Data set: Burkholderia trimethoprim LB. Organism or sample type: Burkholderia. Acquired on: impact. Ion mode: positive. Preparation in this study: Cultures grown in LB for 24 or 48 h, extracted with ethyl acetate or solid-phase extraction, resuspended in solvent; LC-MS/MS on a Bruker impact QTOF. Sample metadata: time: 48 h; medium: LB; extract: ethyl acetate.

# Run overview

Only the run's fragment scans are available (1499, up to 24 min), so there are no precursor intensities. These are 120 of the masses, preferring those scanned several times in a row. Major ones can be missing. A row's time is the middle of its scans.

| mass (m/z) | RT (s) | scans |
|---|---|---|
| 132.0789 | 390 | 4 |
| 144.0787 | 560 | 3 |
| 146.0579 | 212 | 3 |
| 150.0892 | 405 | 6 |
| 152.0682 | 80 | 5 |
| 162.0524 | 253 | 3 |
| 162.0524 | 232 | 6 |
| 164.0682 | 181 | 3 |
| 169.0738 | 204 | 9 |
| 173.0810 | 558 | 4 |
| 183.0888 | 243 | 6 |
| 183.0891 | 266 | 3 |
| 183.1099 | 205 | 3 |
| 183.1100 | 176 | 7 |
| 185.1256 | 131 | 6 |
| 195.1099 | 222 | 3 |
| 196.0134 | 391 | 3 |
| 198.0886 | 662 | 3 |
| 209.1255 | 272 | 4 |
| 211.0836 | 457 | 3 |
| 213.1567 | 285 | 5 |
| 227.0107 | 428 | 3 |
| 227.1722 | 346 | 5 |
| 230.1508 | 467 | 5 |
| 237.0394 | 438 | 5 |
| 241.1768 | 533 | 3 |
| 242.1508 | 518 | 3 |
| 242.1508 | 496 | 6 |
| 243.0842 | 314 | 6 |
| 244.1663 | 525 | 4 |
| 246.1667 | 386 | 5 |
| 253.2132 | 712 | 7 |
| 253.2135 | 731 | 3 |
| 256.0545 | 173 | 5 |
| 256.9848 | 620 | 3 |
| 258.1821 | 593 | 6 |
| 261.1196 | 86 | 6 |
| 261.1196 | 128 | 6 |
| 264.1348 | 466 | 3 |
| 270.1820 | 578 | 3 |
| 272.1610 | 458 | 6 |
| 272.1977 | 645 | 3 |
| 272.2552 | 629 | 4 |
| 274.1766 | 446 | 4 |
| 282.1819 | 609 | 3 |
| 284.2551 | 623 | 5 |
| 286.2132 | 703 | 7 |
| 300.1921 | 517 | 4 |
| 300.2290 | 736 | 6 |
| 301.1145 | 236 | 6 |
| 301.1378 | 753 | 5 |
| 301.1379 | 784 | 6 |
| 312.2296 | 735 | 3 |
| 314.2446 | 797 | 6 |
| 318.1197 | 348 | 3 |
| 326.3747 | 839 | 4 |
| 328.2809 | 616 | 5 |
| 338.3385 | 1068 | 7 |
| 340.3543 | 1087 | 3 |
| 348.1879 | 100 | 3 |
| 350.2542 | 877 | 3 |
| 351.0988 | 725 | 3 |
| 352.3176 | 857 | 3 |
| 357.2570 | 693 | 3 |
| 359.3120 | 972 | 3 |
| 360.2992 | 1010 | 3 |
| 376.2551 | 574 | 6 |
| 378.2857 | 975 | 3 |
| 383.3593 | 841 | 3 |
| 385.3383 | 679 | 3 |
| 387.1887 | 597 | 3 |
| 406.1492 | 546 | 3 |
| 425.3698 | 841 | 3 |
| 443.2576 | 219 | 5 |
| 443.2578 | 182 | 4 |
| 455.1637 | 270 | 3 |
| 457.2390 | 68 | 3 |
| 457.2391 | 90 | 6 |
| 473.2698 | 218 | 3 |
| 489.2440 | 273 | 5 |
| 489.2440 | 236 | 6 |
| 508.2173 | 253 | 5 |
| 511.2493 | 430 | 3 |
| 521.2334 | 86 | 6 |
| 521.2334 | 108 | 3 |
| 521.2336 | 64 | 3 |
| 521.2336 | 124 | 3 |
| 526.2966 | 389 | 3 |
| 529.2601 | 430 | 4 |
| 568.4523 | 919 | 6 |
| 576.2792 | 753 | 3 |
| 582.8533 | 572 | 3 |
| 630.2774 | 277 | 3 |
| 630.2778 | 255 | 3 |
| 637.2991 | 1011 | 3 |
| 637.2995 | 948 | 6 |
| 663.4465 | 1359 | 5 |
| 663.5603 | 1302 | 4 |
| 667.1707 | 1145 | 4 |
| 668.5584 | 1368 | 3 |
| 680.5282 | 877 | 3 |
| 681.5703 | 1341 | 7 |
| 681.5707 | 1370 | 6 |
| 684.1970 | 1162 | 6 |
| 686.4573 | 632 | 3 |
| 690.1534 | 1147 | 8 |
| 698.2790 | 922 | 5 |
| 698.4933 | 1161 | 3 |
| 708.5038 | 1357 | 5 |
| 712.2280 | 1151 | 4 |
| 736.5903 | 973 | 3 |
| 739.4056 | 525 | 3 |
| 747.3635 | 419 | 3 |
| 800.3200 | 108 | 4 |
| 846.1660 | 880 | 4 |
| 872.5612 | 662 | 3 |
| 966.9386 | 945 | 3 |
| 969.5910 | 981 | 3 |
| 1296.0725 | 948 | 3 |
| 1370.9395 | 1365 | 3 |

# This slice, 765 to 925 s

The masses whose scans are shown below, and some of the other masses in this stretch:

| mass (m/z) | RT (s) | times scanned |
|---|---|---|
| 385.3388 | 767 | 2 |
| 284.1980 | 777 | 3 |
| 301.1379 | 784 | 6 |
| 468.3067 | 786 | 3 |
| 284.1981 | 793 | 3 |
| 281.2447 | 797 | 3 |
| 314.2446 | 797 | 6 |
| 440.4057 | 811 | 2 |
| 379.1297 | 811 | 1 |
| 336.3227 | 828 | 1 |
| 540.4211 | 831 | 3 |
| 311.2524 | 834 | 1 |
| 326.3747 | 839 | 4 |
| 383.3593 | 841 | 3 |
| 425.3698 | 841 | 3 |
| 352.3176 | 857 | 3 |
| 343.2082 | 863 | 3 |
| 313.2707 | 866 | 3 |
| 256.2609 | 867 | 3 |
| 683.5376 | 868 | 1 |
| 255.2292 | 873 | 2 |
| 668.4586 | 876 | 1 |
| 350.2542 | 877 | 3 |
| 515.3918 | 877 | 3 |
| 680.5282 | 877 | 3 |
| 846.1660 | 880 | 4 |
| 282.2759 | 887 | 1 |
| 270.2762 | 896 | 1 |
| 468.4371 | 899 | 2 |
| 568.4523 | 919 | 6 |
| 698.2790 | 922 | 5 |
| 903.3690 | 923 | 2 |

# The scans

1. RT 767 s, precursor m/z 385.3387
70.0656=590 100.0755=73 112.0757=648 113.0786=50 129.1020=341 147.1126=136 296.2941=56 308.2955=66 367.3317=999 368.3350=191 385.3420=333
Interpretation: C22H45N2O3+; most likely C22H44N2O3 as [M+H]+. No structure assigned. (p = 0.95). Class: Carboxylic acids and derivatives.
Peak formulas, by exact mass: m/z 70.0656 C4H8N+; m/z 100.0755 C5H10NO+; m/z 112.0757 C6H10NO+; m/z 129.1020 C6H13N2O+; m/z 147.1126 C6H15N2O2+; m/z 296.2941 C19H38NO+ (C3H7NO2 lost); m/z 308.2955 C20H38NO+ (C2H7NO2 lost); m/z 367.3317 C22H43N2O2+ (H2O lost); m/z 385.3420 C22H45N2O3+ (precursor)

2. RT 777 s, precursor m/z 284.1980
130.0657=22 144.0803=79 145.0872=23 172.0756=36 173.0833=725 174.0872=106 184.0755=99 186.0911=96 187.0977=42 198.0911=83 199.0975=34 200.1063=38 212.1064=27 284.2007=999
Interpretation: [M+H]+ of C19H25NO; best candidate, uncertain: 3-methyl-2-[(E)-non-2-enyl]-1H-quinolin-4-one, CCCCCCC=CCc1[nH]c2ccccc2c(=O)c1C. (p = 0.62). Class: Quinolines and derivatives.
Candidates for C19H25NO [M+H]+, with the chance of each: 3-methyl-2-[(E)-non-2-enyl]-1H-quinolin-4-one, CCCCCCC=CCc1[nH]c2ccccc2c(=O)c1C: 0.62; 2-methyl-3-[(Z)-non-2-enyl]-1H-quinolin-4-one, CCCCCCC=CCc1c(C)[nH]c2ccccc2c1=O: 0.06; other: 0.32
Peak formulas, by exact mass: m/z 144.0803 C10H10N+; m/z 172.0756 C11H10NO+; m/z 184.0755 C12H10NO+; m/z 186.0911 C12H12NO+ (C7H14 lost); m/z 198.0911 C13H12NO+ (C6H14 lost); m/z 200.1063 C13H14NO+ (C6H12 lost); m/z 284.2007 C19H26NO+ (precursor)

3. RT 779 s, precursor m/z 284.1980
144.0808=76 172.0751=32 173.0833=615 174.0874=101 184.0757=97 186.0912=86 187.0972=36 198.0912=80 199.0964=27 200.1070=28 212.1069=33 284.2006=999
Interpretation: [M+H]+ of C19H25NO; best candidate, uncertain: 3-methyl-2-[(E)-non-2-enyl]-1H-quinolin-4-one, CCCCCCC=CCc1[nH]c2ccccc2c(=O)c1C. (p = 0.62). Class: Quinolines and derivatives.
Candidates for C19H25NO [M+H]+, with the chance of each: 3-methyl-2-[(E)-non-2-enyl]-1H-quinolin-4-one, CCCCCCC=CCc1[nH]c2ccccc2c(=O)c1C: 0.62; 2-methyl-3-[(Z)-non-2-enyl]-1H-quinolin-4-one, CCCCCCC=CCc1c(C)[nH]c2ccccc2c1=O: 0.06; other: 0.32
Peak formulas, by exact mass: m/z 144.0808 C10H10N+; m/z 172.0751 C11H10NO+; m/z 184.0757 C12H10NO+; m/z 186.0912 C12H12NO+ (C7H14 lost); m/z 198.0912 C13H12NO+ (C6H14 lost); m/z 200.1070 C13H14NO+ (C6H12 lost); m/z 212.1069 C14H14NO+ (C5H12 lost); m/z 284.2006 C19H26NO+ (precursor)

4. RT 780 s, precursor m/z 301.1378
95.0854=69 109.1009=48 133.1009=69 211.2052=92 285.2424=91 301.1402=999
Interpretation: Best ion formula, uncertain: C16H22NaO4+. A better scan would help confirm this. (p = 0.82).
Candidates for C16H22O4 [M+Na]+, with the chance of each: Dibutyl phthalate, CCCCOC(=O)c1ccccc1C(=O)OCCCC: 0.13; other: 0.87
Peak formulas, by exact mass: m/z 95.0854 C7H11+; m/z 109.1009 C8H13+; m/z 133.1009 C10H13+; m/z 301.1402 C16H22NaO4+ (precursor)

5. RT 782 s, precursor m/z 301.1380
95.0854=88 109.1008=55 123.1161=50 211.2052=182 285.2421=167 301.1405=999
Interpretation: Best ion formula, uncertain: C16H22NaO4+. A better scan would help confirm this.

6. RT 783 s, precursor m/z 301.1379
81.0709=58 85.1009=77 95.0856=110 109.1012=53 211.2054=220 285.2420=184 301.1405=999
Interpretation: Best ion formula, uncertain: C16H22NaO4+.

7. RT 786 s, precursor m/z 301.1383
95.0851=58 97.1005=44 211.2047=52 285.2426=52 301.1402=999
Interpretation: Best ion formula, uncertain: C16H22NaO4+. A better scan would help confirm this.

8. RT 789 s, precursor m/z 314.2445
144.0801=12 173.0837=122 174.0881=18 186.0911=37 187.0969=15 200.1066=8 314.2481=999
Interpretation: Tentatively 3-methyl-2-undecyl-1H-quinolin-4-one, CCCCCCCCCCCc1[nH]c2ccccc2c(=O)c1C or a related isomer (C21H31NO, [M+H]+). (p = 0.60). Class: Quinolines and derivatives.
Peak formulas, by exact mass: m/z 144.0801 C10H10N+; m/z 186.0911 C12H12NO+; m/z 200.1066 C13H14NO+; m/z 314.2481 C21H32NO+ (precursor)

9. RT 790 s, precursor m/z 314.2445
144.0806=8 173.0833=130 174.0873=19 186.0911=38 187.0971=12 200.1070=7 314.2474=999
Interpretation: Tentatively 3-methyl-2-undecyl-1H-quinolin-4-one, CCCCCCCCCCCc1[nH]c2ccccc2c(=O)c1C or a related isomer (C21H31NO, [M+H]+). (p = 0.60). Class: Quinolines and derivatives.
Peak formulas, by exact mass: m/z 144.0806 C10H10N+; m/z 186.0911 C12H12NO+; m/z 200.1070 C13H14NO+; m/z 314.2474 C21H32NO+ (precursor)

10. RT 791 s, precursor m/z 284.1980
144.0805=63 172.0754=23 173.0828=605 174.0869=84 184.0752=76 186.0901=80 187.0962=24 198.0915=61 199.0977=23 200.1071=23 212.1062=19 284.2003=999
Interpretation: [M+H]+ of C19H25NO; best candidate, uncertain: 3-methyl-2-[(E)-non-2-enyl]-1H-quinolin-4-one, CCCCCCC=CCc1[nH]c2ccccc2c(=O)c1C. (p = 0.62). Class: Quinolines and derivatives.
Candidates for C19H25NO [M+H]+, with the chance of each: 3-methyl-2-[(E)-non-2-enyl]-1H-quinolin-4-one, CCCCCCC=CCc1[nH]c2ccccc2c(=O)c1C: 0.62; 2-methyl-3-[(Z)-non-2-enyl]-1H-quinolin-4-one, CCCCCCC=CCc1c(C)[nH]c2ccccc2c1=O: 0.06; other: 0.32
Peak formulas, by exact mass: m/z 144.0805 C10H10N+; m/z 184.0752 C12H10NO+; m/z 186.0901 C12H12NO+ (C7H14 lost); m/z 198.0915 C13H12NO+ (C6H14 lost); m/z 284.2003 C19H26NO+ (precursor)

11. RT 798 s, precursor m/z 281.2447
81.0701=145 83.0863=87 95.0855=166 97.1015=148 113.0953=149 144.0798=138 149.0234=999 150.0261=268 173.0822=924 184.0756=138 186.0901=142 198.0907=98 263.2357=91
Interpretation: Low-mass fragments fit 81.0701 C6H9+.

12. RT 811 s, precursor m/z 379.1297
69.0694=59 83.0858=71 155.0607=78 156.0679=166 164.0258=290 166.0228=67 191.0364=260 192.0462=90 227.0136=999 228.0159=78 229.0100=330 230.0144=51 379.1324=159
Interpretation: Low-mass fragments fit 83.0858 C6H11+, 69.0694 C5H9+.

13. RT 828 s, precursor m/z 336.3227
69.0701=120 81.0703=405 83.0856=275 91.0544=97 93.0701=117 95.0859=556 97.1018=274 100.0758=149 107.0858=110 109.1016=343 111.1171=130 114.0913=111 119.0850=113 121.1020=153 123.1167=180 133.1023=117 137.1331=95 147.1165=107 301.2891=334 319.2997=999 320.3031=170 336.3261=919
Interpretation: C22H42NO+; most likely C22H41NO as [M+H]+. No structure assigned. (p = 0.93).
Peak formulas, by exact mass: m/z 69.0701 C5H9+; m/z 81.0703 C6H9+; m/z 83.0856 C6H11+; m/z 91.0544 C7H7+; m/z 93.0701 C7H9+; m/z 95.0859 C7H11+; m/z 97.1018 C7H13+; m/z 100.0758 C5H10NO+; m/z 107.0858 C8H11+; m/z 109.1016 C8H13+; m/z 111.1171 C8H15+; m/z 114.0913 C6H12NO+; m/z 119.0850 C9H11+; m/z 121.1020 C9H13+; m/z 123.1167 C9H15+; m/z 133.1023 C10H13+; m/z 137.1331 C10H17+; m/z 147.1165 C11H15+; m/z 301.2891 C22H37+ (H2O + NH3 lost); m/z 319.2997 C22H39O+ (NH3 lost); m/z 336.3261 C22H42NO+ (precursor)

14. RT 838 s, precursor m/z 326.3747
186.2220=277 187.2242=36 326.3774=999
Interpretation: Didecyl-dimethylammonium, CCCCCCCCCC[N+](C)(C)CCCCCCCCCC or a close isomer (C22H48N, [M]+). (p = 0.96). Class: Organonitrogen compounds.
Peak formulas, by exact mass: m/z 186.2220 C12H28N+; m/z 326.3774 C22H48N+ (precursor)

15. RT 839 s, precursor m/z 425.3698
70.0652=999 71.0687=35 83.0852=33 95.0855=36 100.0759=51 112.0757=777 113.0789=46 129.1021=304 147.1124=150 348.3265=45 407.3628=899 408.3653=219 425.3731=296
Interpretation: C25H49N2O3+; most likely C25H48N2O3 as [M+H]+. No structure assigned. (p = 0.85).
Peak formulas, by exact mass: m/z 70.0652 C4H8N+; m/z 100.0759 C5H10NO+; m/z 112.0757 C6H10NO+; m/z 129.1021 C6H13N2O+; m/z 147.1124 C6H15N2O2+; m/z 348.3265 C23H42NO+ (C2H7NO2 lost); m/z 407.3628 C25H47N2O2+ (H2O lost); m/z 425.3731 C25H49N2O3+ (precursor)

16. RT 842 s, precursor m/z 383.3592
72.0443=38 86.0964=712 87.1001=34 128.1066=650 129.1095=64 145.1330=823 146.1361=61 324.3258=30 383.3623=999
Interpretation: C23H47N2O2+; most likely C23H46N2O2 as [M+H]+. No structure assigned. (p = 0.99).
Candidates for C23H46N2O2 [M+H]+, with the chance of each: CCCCCCCCCCCCCCCC(=O)NCCCCCNC(C)=O (in silico): 0.19; other: 0.81
Peak formulas, by exact mass: m/z 72.0443 C3H6NO+; m/z 86.0964 C5H12N+; m/z 128.1066 C7H14NO+; m/z 145.1330 C7H17N2O+; m/z 383.3623 C23H47N2O2+ (precursor)

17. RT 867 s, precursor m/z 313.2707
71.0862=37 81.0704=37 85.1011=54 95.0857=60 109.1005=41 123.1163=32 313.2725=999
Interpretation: Likely the lipid MG 16:0 (C19H38O4, [M+H-H2O]+). (p = 0.76).
Peak formulas, by exact mass: m/z 71.0862 C5H11+; m/z 81.0704 C6H9+; m/z 85.1011 C6H13+; m/z 95.0857 C7H11+; m/z 109.1005 C8H13+; m/z 123.1163 C9H15+; m/z 313.2725 C19H37O3+ (precursor)

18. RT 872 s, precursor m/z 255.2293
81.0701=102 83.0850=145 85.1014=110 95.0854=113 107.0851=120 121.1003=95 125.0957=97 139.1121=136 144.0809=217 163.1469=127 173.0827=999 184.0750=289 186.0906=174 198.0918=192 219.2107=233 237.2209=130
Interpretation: Best ion formula, uncertain: C16H31O2+. Much of the strong signal is not assigned to this ion.

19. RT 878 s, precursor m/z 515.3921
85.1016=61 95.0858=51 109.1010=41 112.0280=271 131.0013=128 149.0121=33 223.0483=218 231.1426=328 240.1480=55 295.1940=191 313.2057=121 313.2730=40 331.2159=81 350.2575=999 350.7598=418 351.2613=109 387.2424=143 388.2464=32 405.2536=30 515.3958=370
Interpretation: Low-mass fragments fit 95.0858 C7H11+, 85.1016 C6H13+.

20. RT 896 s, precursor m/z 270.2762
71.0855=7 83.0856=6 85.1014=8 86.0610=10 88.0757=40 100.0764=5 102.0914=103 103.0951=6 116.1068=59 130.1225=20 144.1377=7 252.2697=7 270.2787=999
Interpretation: C17H36NO+; most likely C17H35NO as [M+H]+. No structure assigned. (p = 0.99).
Peak formulas, by exact mass: m/z 71.0855 C5H11+; m/z 83.0856 C6H11+; m/z 85.1014 C6H13+; m/z 86.0610 C4H8NO+; m/z 88.0757 C4H10NO+; m/z 100.0764 C5H10NO+; m/z 102.0914 C5H12NO+; m/z 116.1068 C6H14NO+; m/z 130.1225 C7H16NO+; m/z 144.1377 C8H18NO+; m/z 252.2697 C17H34N+ (H2O lost); m/z 270.2787 C17H36NO+ (precursor)

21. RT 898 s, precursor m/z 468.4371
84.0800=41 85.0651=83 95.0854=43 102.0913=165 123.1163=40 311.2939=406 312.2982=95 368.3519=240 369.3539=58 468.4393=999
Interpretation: Tentatively CCCCCCCCCCCCCCCCCC(=O)OCCN1C(C)(C)CC(O)CC1(C)C or a related isomer (C29H57NO3, [M+H]+). (p = 0.60). Class: Fatty Acyls.
Peak formulas, by exact mass: m/z 84.0800 C5H10N+; m/z 85.0651 C5H9O+; m/z 95.0854 C7H11+; m/z 102.0913 C5H12NO+; m/z 123.1163 C9H15+; m/z 311.2939 C20H39O2+; m/z 368.3519 C23H46NO2+; m/z 468.4393 C29H58NO3+ (precursor)

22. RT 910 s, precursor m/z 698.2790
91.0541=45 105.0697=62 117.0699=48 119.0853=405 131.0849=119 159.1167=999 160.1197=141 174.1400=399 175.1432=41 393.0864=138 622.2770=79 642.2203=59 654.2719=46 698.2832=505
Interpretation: Low-mass fragments fit 159.1167 C12H15+, 119.0853 C9H11+, 105.0697 C8H9+.

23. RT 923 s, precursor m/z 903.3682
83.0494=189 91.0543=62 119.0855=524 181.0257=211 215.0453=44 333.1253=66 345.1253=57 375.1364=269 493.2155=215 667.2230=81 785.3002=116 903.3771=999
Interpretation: Low-mass fragments fit 119.0855 C9H11+, 91.0543 C7H7+.

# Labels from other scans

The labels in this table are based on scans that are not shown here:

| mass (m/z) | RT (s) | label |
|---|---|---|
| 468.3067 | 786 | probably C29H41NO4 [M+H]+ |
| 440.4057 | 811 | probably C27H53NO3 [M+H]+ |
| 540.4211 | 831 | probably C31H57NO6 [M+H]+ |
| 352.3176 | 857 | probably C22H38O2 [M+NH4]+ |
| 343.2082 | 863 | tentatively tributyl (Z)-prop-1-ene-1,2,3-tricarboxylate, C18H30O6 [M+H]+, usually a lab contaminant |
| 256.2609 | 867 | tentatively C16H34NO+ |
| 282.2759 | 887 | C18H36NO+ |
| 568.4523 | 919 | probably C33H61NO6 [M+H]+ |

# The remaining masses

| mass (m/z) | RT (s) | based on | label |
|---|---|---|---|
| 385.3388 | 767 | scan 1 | probably C22H44N2O3 [M+H]+ |
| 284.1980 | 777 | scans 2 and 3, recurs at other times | tentatively 3-methyl-2-[(E)-non-2-enyl]-1H-quinolin-4-one, C19H25NO [M+H]+ (perhaps background, or a peak's tail) |
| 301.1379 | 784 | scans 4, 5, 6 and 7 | tentatively C16H22NaO4+ |
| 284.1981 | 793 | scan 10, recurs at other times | tentatively 3-methyl-2-[(E)-non-2-enyl]-1H-quinolin-4-one, C19H25NO [M+H]+ (perhaps background, or a peak's tail) |
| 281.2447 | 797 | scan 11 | unassigned |
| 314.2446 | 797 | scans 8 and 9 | tentatively 3-methyl-2-undecyl-1H-quinolin-4-one or an isomer, C21H31NO [M+H]+ |
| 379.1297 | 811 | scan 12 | unassigned |
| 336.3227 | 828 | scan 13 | probably C22H41NO [M+H]+ |
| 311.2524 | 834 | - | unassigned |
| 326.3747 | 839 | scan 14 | Didecyl-dimethylammonium or an isomer, C22H48N [M]+, usually a lab contaminant |
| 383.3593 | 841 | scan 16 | probably C23H46N2O2 [M+H]+ |
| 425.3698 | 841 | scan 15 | probably C25H48N2O3 [M+H]+ |
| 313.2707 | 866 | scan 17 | likely MG 16:0, C19H38O4 [M+H-H2O]+ |
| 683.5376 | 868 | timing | probably [2M+Na]+ of the molecule that gives 313.2707 (likely MG 16:0) |
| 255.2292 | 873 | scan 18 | tentatively C16H31O2+ (the spectrum may be mixed) |
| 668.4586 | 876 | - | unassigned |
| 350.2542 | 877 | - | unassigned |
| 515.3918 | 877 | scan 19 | unassigned |
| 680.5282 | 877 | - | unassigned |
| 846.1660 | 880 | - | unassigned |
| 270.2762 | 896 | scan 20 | probably C17H35NO [M+H]+ |
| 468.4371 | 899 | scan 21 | tentatively CCCCCCCCCCCCCCCCCC(=O)OCCN1C(C)(C)CC(O)CC1(C)C or an isomer, C29H57NO3 [M+H]+, usually a lab contaminant |
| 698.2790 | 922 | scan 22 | unassigned |
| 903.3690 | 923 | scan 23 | unassigned |

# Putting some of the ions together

- At 866 s, 2 masses probably come from one molecule, likely MG 16:0 (C19H38O4): 313.2707 [M+H-H2O]+ and 683.5376 [2M+Na]+.